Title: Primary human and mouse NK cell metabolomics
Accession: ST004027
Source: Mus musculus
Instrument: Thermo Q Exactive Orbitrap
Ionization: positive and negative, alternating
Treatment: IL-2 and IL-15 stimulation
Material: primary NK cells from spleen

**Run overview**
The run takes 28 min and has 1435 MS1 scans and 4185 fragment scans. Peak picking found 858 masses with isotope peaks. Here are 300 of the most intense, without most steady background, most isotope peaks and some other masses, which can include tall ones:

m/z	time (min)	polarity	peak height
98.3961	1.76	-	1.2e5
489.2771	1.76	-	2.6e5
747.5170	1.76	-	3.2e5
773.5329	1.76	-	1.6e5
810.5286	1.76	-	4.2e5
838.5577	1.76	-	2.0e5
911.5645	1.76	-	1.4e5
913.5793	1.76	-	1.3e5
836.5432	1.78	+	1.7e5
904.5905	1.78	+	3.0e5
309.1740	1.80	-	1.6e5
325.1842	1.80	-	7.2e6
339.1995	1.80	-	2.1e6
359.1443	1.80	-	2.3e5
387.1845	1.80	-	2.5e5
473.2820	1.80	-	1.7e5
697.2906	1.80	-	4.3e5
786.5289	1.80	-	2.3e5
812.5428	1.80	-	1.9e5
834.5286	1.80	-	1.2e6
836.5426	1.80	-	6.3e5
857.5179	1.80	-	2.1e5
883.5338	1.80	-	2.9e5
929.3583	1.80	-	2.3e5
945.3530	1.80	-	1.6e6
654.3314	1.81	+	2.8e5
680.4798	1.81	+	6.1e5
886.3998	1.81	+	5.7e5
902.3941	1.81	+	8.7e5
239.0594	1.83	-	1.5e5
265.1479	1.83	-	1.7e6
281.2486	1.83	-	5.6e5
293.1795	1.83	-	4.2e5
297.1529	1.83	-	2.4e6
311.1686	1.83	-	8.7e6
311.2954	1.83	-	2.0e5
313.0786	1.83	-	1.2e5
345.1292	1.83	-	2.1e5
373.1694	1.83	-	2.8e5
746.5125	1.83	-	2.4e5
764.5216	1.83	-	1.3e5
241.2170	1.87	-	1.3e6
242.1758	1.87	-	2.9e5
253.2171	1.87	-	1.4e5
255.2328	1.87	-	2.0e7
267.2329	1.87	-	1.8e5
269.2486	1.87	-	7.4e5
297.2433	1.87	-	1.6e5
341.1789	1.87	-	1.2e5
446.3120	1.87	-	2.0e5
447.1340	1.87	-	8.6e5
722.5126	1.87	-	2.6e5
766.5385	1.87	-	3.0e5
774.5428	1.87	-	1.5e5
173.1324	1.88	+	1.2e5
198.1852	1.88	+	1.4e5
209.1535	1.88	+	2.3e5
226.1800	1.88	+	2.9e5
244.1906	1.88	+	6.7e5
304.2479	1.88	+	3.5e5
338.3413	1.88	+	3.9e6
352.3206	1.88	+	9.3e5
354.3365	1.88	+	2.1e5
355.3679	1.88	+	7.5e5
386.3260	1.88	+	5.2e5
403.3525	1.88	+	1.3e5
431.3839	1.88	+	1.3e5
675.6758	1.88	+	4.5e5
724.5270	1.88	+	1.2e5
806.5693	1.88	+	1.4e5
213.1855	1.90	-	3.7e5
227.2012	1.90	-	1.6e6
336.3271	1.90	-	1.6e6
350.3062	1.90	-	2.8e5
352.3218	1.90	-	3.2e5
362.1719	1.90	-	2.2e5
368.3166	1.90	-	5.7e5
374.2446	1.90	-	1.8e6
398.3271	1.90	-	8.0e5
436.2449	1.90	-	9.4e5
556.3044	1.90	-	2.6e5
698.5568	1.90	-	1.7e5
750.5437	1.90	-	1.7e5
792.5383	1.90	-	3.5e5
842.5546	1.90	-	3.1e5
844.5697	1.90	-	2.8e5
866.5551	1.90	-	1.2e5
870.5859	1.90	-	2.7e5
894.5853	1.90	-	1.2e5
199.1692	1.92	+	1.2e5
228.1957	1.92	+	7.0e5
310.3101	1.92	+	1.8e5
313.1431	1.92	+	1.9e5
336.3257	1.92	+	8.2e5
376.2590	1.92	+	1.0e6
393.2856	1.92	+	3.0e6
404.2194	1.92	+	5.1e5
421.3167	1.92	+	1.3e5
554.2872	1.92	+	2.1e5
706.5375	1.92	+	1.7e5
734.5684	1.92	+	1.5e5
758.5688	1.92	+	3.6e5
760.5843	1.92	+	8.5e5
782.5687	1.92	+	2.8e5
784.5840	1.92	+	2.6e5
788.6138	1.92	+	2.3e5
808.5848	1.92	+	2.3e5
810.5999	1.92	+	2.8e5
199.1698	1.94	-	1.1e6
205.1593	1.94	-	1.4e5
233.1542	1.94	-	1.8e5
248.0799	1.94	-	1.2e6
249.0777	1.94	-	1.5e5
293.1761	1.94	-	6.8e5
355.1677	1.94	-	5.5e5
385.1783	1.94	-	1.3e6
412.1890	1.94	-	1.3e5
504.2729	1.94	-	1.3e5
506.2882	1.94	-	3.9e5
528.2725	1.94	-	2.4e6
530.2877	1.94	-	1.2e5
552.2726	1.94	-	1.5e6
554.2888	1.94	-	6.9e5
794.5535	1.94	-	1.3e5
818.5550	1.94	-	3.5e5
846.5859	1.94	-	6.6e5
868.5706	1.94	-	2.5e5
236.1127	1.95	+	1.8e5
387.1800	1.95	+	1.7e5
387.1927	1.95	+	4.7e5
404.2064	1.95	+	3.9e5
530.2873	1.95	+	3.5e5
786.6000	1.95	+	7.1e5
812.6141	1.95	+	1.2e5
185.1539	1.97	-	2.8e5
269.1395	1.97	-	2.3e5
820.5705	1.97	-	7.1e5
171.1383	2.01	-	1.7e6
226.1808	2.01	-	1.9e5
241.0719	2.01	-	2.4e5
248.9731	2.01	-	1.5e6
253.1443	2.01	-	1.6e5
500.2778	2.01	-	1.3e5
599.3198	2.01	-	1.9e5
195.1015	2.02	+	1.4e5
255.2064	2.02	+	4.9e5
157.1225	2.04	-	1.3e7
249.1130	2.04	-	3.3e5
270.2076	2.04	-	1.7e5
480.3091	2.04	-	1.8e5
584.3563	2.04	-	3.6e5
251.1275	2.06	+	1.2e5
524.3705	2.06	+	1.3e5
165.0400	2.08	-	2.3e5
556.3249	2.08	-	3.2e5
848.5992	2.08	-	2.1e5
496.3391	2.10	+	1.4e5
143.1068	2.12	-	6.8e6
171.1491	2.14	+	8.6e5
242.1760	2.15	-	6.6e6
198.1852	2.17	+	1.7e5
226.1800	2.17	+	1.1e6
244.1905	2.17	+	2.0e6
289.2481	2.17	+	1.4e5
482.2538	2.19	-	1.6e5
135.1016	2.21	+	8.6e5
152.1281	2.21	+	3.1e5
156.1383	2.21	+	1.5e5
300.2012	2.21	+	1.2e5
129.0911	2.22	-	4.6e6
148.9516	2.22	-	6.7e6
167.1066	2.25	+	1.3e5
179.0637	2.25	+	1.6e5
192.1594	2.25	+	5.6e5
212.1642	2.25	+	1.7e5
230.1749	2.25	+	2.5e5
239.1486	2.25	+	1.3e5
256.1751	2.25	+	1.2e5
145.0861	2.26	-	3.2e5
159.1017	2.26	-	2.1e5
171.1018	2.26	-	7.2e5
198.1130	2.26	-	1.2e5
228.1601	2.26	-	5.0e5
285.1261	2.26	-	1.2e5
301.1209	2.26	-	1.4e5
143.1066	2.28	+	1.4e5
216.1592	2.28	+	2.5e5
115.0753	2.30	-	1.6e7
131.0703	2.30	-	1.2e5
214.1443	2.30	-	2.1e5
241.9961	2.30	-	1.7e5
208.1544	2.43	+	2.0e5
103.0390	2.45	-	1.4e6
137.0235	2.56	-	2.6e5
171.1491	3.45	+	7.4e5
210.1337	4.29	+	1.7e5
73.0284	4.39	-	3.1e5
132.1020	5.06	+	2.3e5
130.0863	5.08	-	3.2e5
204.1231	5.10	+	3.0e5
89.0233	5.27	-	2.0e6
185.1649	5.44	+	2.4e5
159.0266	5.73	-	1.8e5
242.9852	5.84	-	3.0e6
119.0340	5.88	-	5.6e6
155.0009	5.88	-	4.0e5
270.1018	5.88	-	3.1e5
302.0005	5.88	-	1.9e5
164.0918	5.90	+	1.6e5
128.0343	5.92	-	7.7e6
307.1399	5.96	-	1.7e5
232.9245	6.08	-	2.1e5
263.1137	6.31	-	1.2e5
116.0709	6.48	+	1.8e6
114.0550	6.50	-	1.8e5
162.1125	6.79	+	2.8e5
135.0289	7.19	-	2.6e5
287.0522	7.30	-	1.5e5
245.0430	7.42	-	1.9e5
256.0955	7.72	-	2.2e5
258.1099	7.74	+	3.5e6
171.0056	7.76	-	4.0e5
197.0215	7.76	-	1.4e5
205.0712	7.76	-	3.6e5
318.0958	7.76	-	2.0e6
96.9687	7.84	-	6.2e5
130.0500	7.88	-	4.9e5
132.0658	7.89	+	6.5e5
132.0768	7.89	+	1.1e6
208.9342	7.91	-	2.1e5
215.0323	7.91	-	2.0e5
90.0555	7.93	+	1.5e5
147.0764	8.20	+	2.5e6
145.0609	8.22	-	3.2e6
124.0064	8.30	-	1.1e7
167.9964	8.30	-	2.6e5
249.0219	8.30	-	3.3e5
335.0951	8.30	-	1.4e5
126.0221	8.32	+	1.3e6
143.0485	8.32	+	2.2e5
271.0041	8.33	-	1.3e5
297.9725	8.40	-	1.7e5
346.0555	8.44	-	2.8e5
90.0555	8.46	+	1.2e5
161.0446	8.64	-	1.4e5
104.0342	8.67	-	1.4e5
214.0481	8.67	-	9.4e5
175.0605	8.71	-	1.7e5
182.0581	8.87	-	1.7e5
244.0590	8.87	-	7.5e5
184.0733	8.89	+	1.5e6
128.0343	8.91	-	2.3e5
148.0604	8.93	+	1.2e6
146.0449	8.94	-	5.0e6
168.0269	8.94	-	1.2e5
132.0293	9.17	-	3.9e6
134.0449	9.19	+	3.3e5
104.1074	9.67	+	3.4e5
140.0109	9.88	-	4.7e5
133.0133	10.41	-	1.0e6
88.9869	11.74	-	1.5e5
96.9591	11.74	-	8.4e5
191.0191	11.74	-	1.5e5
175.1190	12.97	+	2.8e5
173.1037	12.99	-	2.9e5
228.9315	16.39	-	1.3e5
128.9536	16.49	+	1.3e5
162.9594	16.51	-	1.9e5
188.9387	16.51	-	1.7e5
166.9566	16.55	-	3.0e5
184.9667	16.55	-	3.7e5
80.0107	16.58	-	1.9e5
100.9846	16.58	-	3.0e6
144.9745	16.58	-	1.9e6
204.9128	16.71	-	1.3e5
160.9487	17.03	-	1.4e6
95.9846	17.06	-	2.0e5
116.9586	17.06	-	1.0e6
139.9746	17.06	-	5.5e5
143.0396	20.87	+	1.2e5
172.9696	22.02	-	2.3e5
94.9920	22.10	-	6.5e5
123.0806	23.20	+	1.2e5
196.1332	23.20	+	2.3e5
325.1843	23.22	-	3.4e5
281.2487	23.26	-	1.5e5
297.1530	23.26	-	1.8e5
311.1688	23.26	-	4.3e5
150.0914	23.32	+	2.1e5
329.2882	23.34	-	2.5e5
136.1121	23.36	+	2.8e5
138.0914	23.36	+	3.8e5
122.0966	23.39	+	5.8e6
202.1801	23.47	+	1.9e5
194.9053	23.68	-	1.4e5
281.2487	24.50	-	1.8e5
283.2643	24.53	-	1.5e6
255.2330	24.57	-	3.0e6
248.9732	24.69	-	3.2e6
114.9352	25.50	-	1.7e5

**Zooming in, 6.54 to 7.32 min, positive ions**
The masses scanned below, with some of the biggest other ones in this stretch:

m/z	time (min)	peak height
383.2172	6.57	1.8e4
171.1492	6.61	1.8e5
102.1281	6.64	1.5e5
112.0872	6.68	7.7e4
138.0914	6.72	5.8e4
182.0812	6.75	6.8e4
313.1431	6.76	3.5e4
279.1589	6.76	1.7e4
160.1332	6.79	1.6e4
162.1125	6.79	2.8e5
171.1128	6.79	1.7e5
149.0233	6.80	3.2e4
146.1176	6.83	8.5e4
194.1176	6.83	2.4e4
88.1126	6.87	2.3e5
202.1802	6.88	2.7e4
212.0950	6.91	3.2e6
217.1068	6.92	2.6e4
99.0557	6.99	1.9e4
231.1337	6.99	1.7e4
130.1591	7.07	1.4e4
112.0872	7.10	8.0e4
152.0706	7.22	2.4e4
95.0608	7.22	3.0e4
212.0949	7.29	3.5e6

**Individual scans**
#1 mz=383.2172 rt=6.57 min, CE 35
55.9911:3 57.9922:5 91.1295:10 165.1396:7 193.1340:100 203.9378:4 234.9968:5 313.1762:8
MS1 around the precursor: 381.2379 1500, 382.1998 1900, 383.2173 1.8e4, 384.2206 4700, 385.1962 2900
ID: Tentative formulas, best first: C19H31N2O6+, score 0.15. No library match.

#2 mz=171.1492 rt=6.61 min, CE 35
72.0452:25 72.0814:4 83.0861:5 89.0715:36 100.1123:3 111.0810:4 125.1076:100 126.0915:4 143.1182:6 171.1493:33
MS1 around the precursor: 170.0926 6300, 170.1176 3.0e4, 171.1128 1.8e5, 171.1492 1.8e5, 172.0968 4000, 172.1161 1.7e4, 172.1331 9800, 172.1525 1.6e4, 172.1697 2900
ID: Likely formula C9H18N2O ([M+H]+, ion C9H19N2O+). The spectrum may be mixed.
Peak assignments:
72.0452 C3H6NO+ loss of C6H13N
83.0861 C6H11+ loss of C3H8N2O
89.0715 C3H9N2O+ loss of C6H10
111.0810 C7H11O+ loss of C2H8N2
125.1076 C7H13N2+ loss of C2H6O
143.1182 C7H15N2O+ loss of C2H4
171.1493 C9H19N2O+ (precursor)

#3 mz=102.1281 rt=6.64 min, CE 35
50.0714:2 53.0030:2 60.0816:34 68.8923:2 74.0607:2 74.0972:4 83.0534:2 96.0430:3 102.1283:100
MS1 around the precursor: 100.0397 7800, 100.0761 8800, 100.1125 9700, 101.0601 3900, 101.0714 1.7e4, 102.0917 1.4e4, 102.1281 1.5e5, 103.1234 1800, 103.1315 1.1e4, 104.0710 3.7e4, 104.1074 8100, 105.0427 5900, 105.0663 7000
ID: Tentative composition C6H16N+. This spectrum alone may not be enough to confirm it.
Peak assignments:
60.0816 C3H10N+ loss of C3H6
74.0972 C4H12N+ loss of C2H4
102.1283 C6H16N+ (precursor)

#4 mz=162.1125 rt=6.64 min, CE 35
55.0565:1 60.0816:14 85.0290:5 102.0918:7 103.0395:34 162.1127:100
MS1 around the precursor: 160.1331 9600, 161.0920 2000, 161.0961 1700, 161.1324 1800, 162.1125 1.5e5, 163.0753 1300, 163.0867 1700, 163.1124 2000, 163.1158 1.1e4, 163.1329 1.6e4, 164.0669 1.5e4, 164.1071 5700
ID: The ion is C7H16NO3+.
Peak assignments:
60.0816 C3H10N+
85.0290 C4H5O2+
102.0918 C5H12NO+ loss of C2H4O2
103.0395 C4H7O3+ loss of C3H9N
162.1127 C7H16NO3+ (precursor)

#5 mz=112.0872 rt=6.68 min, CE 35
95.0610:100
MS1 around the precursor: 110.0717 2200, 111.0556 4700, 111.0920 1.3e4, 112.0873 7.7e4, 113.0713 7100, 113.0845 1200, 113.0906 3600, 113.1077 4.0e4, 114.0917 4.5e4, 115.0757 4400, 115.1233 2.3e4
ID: Likely formula C5H9N3 ([M+H]+, ion C5H10N3+).
Peak assignments:
95.0610 C5H7N2+ loss of NH3
Ranked candidates for C5H9N3 [M+H]+:
Betazole, NCCc1ccn[nH]1 (0.30)
Histamine, NCCc1c[nH]cn1 (0.04)
2,5-dihydro-1H-pyrrole-2-carboximidamide, N=C(N)C1C=CCN1 (0.03)
not listed (0.63)

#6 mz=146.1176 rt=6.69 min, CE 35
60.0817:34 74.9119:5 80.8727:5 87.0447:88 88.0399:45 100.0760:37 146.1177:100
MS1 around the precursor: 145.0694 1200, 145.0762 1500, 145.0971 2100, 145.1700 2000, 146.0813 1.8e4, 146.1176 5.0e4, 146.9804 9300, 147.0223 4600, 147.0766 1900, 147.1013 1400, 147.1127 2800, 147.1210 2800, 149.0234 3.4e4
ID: Mass differences fit C2H6O to 100.0760, C3H9N to 87.0447. Tentative formulas, best first: C7H16NO2+, score 0.74. Assuming C7H16NO2+: assigned product ions: 100.0760 C5H10NO+, 88.0399 C3H6NO2+, 87.0447 C4H7O2+, 60.0817 C3H10N+. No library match.

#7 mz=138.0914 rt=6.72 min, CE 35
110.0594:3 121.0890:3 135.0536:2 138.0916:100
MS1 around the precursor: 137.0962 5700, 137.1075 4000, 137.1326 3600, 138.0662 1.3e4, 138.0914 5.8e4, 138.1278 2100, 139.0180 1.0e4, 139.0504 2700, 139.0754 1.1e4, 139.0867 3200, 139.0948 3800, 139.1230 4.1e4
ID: Likely formula C8H11NO ([M+H]+, ion C8H12NO+).
Peak assignments:
110.0594 C6H8NO+ loss of C2H4
138.0916 C8H12NO+ (precursor)
Ranked candidates for C8H11NO [M+H]+:
p-phenetidine, CCOc1ccc(N)cc1 (0.36)
o-phenetidine, CCOc1ccccc1N (0.08)
4-ethyl-2-methyl-1-oxidopyridin-1-ium, CCc1cc[n+]([O-])c(C)c1 (0.05)
not listed (0.51)

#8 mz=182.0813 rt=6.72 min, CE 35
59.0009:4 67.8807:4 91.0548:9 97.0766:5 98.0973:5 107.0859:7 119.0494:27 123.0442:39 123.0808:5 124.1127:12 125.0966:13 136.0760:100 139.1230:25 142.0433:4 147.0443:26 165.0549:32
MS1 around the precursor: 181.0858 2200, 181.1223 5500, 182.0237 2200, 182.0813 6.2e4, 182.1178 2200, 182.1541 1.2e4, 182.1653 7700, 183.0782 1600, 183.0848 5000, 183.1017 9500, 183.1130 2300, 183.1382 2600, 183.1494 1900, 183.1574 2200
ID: Level 3: C9H11NO3 | [M+H]+ | Tyrosine or isomer | NC(Cc1ccc(O)cc1)C(=O)O.
Peak assignments:
91.0548 C7H7+ loss of C2H5NO3
119.0494 C8H7O+ loss of CH5NO2
123.0442 C7H7O2+ loss of C2H5NO
136.0760 C8H10NO+ loss of CH2O2
147.0443 C9H7O2+ loss of H2O + NH3
165.0549 C9H9O3+ loss of NH3

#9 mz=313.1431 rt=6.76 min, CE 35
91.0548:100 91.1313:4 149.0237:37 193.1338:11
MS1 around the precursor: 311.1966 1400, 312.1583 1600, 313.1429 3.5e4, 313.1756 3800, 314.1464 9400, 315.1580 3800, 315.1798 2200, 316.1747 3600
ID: Likely Benzyl butyl phthalate, CCCCOC(=O)c1ccccc1C(=O)OCc1ccccc1 or a close isomer (C19H20O4, [M+H]+).
Peak assignments:
91.0548 C7H7+
149.0237 C8H5O3+

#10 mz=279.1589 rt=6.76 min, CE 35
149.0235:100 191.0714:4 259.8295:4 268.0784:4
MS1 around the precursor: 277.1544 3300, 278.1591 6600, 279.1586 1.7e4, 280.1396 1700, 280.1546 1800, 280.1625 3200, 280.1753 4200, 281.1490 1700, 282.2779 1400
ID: The ion is C16H23O4+. Class: Benzene and substituted derivatives.
Peak assignments:
149.0235 C8H5O3+
191.0714 C11H11O3+ loss of C5H12O

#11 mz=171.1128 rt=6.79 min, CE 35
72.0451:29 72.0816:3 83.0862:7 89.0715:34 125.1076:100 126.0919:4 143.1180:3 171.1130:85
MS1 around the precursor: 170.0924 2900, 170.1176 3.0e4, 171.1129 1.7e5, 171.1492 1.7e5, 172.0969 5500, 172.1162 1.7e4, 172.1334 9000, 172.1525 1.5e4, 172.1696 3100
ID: Likely formula C8H14N2O2 ([M+H]+, ion C8H15N2O2+). Class: Carboxylic acids and derivatives. The spectrum may be mixed.
Peak assignments:
72.0451 C3H6NO+ loss of C5H9NO
83.0862 C6H11+ loss of C2H4N2O2
89.0715 C3H9N2O+ loss of C5H6O
125.1076 C7H13N2+ loss of CH2O2
126.0919 C7H12NO+ loss of CH3NO
171.1130 C8H15N2O2+ (precursor)

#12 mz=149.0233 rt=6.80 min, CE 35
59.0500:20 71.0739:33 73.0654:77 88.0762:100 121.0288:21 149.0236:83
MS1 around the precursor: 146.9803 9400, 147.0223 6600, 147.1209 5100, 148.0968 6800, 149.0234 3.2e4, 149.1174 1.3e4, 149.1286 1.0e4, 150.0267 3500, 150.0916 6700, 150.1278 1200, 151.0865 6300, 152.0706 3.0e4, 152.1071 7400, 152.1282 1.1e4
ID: The ion is C8H5O3+. Possibly formed in the source. Much of the strong signal is not assigned to this ion.

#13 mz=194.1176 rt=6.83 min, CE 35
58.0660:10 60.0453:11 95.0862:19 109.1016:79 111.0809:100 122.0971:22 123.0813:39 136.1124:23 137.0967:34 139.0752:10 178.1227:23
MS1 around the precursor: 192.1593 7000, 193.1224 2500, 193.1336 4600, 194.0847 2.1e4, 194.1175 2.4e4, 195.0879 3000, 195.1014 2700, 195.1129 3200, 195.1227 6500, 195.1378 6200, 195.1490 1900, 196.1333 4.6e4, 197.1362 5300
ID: Likely formula C11H15NO2 ([M+H]+, ion C11H16NO2+).
Peak assignments:
58.0660 C3H8N+
60.0453 C2H6NO+
95.0862 C7H11+ loss of C4H5NO2
109.1016 C8H13+ loss of C3H3NO2
111.0809 C7H11O+ loss of C4H5NO
122.0971 C8H12N+ loss of C3H4O2
123.0813 C8H11O+ loss of C3H5NO
136.1124 C9H14N+ loss of C2H2O2
137.0967 C9H13O+ loss of C2H3NO
139.0752 C8H11O2+ loss of C3H5N

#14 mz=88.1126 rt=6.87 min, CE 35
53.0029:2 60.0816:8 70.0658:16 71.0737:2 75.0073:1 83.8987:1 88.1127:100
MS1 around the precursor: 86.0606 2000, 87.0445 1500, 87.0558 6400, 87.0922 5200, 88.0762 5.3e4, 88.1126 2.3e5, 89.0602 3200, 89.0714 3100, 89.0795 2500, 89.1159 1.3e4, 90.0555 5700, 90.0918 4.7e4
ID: Likely formula C5H13N ([M+H]+, ion C5H14N+).

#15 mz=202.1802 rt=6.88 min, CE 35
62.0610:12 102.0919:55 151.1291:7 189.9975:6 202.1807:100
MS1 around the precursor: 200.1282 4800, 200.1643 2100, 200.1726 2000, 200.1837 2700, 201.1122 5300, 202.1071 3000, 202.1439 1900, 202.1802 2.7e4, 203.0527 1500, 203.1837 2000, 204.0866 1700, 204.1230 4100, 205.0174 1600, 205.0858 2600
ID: [M+H]+ of C11H23NO2, probably 4-Hydroxy-1-(2-hydroxyethyl)-2,2,6,6-tetramethylpiperidine, CC1(C)CC(O)CC(C)(C)N1CCO.
Peak assignments:
62.0610 C2H8NO+
102.0919 C5H12NO+
202.1807 C11H24NO2+ (precursor)
Ranked candidates for C11H23NO2 [M+H]+:
4-Hydroxy-1-(2-hydroxyethyl)-2,2,6,6-tetramethylpiperidine, CC1(C)CC(O)CC(C)(C)N1CCO (0.81)
not listed (0.19)

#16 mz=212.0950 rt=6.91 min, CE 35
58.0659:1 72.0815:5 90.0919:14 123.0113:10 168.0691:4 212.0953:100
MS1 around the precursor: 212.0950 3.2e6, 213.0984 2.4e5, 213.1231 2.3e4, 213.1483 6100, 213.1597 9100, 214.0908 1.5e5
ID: The ion is C7H18NO4S+. Class: Organic sulfonic acids and derivatives.
Peak assignments:
58.0659 C3H8N+
72.0815 C4H10N+
90.0919 C4H12NO+
123.0113 C3H7O3S+ loss of C4H11NO
168.0691 C5H14NO3S+ loss of C2H4O
212.0953 C7H18NO4S+ (precursor)

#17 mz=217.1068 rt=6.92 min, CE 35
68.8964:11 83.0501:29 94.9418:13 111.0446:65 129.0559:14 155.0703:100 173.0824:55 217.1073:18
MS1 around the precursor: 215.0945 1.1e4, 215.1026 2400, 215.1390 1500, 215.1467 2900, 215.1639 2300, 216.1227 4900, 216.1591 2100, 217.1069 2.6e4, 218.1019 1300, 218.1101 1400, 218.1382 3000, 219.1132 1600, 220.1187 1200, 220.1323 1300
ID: Likely formula C10H16O5 ([M+H]+, ion C10H17O5+).
Peak assignments:
83.0501 C5H7O+
111.0446 C6H7O2+
129.0559 C6H9O3+ loss of C4H8O2
155.0703 C8H11O3+ loss of C2H6O2
173.0824 C8H13O4+ loss of C2H4O
217.1073 C10H17O5+ (precursor)

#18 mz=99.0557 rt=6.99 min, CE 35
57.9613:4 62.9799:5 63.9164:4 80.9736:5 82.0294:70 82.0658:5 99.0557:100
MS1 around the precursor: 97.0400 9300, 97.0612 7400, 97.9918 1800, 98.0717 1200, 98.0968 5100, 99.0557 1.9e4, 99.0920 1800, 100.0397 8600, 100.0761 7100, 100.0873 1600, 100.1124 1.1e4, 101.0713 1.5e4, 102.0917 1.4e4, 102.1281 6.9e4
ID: Likely formula C4H6N2O ([M+H]+, ion C4H7N2O+).
Peak assignments:
82.0294 C4H4NO+ loss of NH3
99.0557 C4H7N2O+ (precursor)

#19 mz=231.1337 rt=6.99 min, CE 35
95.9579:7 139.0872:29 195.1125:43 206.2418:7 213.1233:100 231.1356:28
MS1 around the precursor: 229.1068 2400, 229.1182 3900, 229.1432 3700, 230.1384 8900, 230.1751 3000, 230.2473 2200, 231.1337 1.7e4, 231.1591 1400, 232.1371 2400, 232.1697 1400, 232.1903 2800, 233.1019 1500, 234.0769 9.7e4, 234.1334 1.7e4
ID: Tentative composition C10H19N2O4+.
Peak assignments:
139.0872 C7H11N2O+ loss of C3H8O3
195.1125 C10H15N2O2+ loss of 2 H2O
213.1233 C10H17N2O3+ loss of H2O
231.1356 C10H19N2O4+ (precursor)

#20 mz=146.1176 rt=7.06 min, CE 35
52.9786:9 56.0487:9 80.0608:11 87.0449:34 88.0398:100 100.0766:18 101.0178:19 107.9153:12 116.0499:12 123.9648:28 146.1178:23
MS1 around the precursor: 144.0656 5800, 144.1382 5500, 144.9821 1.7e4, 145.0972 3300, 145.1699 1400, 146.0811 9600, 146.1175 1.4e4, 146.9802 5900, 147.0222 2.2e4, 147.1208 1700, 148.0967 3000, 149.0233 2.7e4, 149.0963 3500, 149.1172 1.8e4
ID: Tentative composition C7H16NO2+.
Peak assignments:
56.0487 C3H6N+ loss of C4H10O2
87.0449 C4H7O2+ loss of C3H9N
88.0398 C3H6NO2+ loss of C4H10
100.0766 C5H10NO+ loss of C2H6O
146.1178 C7H16NO2+ (precursor)

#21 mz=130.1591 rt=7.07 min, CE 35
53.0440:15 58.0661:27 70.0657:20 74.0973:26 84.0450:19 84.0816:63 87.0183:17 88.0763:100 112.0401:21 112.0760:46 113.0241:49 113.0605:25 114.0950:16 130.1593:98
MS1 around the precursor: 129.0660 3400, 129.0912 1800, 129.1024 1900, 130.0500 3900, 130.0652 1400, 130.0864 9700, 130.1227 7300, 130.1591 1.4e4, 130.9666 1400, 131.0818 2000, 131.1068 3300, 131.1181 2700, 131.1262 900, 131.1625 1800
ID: The ion is C8H20N+. Much of the strong signal is not assigned to this ion. The spectrum may be mixed.

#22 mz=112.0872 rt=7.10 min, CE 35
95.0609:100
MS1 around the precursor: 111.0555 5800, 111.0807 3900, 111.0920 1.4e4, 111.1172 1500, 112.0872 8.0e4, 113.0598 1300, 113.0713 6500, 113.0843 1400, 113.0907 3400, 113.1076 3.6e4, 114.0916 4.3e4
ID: Histamine, NCCc1c[nH]cn1 or a close isomer (C5H9N3, [M+H]+). Class: Organonitrogen compounds.
Peak assignments:
95.0609 C5H7N2+ loss of NH3
Ranked candidates for C5H9N3 [M+H]+:
Histamine, NCCc1c[nH]cn1 (0.48)
not listed (0.52)

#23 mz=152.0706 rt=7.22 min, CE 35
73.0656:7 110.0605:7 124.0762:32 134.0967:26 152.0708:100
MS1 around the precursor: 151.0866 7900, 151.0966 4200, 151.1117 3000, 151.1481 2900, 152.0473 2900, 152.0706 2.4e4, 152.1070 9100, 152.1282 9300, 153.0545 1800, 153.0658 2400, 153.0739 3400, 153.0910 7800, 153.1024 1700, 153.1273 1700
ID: The ion is C8H10NO2+.
Peak assignments:
110.0605 C6H8NO+ loss of C2H2O
124.0762 C7H10NO+ loss of CO
152.0708 C8H10NO2+ (precursor)
Ranked candidates for C8H9NO2 [M+H]+:
Acetaminophen, CC(=O)Nc1ccc(O)cc1 (0.13)
not listed (0.87)

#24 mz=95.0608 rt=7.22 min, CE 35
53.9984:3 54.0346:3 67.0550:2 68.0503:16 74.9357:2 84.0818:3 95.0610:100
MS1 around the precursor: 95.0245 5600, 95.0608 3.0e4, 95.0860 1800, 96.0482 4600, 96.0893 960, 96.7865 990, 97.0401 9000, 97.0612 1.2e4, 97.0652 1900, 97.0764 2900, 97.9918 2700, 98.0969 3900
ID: Likely formula C5H6N2 ([M+H]+, ion C5H7N2+).
Peak assignments:
54.0346 C3H4N+ loss of C2H3N
68.0503 C4H6N+ loss of HCN
95.0610 C5H7N2+ (precursor)
Ranked candidates for C5H6N2 [M+H]+:
Glutaronitrile, N#CCCCC#N (0.07)
2-methylpyrazine, Cc1cnccn1 (0.07)
not listed (0.86)

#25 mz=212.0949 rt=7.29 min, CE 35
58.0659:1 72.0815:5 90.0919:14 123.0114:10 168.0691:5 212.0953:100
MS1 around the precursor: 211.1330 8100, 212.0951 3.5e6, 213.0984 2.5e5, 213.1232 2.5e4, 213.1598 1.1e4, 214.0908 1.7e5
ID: The ion is C7H18NO4S+. Class: Organic sulfonic acids and derivatives.
Peak assignments:
58.0659 C3H8N+
72.0815 C4H10N+
90.0919 C4H12NO+
123.0114 C3H7O3S+ loss of C4H11NO
168.0691 C5H14NO3S+ loss of C2H4O
212.0953 C7H18NO4S+ (precursor)

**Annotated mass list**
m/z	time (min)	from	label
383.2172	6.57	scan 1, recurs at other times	not assigned (perhaps background, or a peak's tail)
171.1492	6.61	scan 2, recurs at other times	probably C9H18N2O [M+H]+ (the spectrum may be mixed) (perhaps background, or a peak's tail)
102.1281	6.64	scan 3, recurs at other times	tentatively C6H16N+ (perhaps background, or a peak's tail)
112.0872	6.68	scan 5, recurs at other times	probably C5H9N3 [M+H]+ (perhaps background, or a peak's tail)
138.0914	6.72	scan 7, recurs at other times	probably C8H11NO [M+H]+ (perhaps background, or a peak's tail)
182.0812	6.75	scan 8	tentatively Tyrosine or an isomer, C9H11NO3 [M+H]+
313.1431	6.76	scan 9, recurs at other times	likely Benzyl butyl phthalate or an isomer, C19H20O4 [M+H]+, usually a lab contaminant (perhaps background, or a peak's tail)
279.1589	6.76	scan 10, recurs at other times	C16H23O4+ (perhaps background, or a peak's tail)
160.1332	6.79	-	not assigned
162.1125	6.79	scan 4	C7H16NO3+
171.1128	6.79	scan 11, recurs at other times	probably C8H14N2O2 [M+H]+ (the spectrum may be mixed) (perhaps background, or a peak's tail)
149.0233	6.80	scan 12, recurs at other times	probably C8H5O3+ (the spectrum may be mixed) (perhaps background, or a peak's tail)
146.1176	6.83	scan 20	tentatively C7H16NO2+
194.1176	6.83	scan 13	probably C11H15NO2 [M+H]+
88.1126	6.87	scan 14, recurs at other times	probably C5H13N [M+H]+ (perhaps background, or a peak's tail)
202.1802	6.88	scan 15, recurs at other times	likely 4-Hydroxy-1-(2-hydroxyethyl)-2,2,6,6-tetramethylpiperidine, C11H23NO2 [M+H]+, usually a lab contaminant (perhaps background, or a peak's tail)
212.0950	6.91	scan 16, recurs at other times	C7H18NO4S+ (perhaps background, or a peak's tail)
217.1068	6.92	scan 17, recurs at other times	probably C10H16O5 [M+H]+ (perhaps background, or a peak's tail)
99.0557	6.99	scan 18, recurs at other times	probably C4H6N2O [M+H]+ (perhaps background, or a peak's tail)
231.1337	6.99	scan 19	tentatively C10H19N2O4+
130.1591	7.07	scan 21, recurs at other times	probably C8H20N+ (the spectrum may be mixed) (perhaps background, or a peak's tail)
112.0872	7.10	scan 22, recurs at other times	Histamine or an isomer, C5H9N3 [M+H]+ (perhaps background, or a peak's tail)
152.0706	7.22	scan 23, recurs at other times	C8H10NO2+ (perhaps background, or a peak's tail)
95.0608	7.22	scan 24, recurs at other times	probably C5H6N2 [M+H]+ (perhaps background, or a peak's tail)
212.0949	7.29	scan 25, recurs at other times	C7H18NO4S+ (perhaps background, or a peak's tail)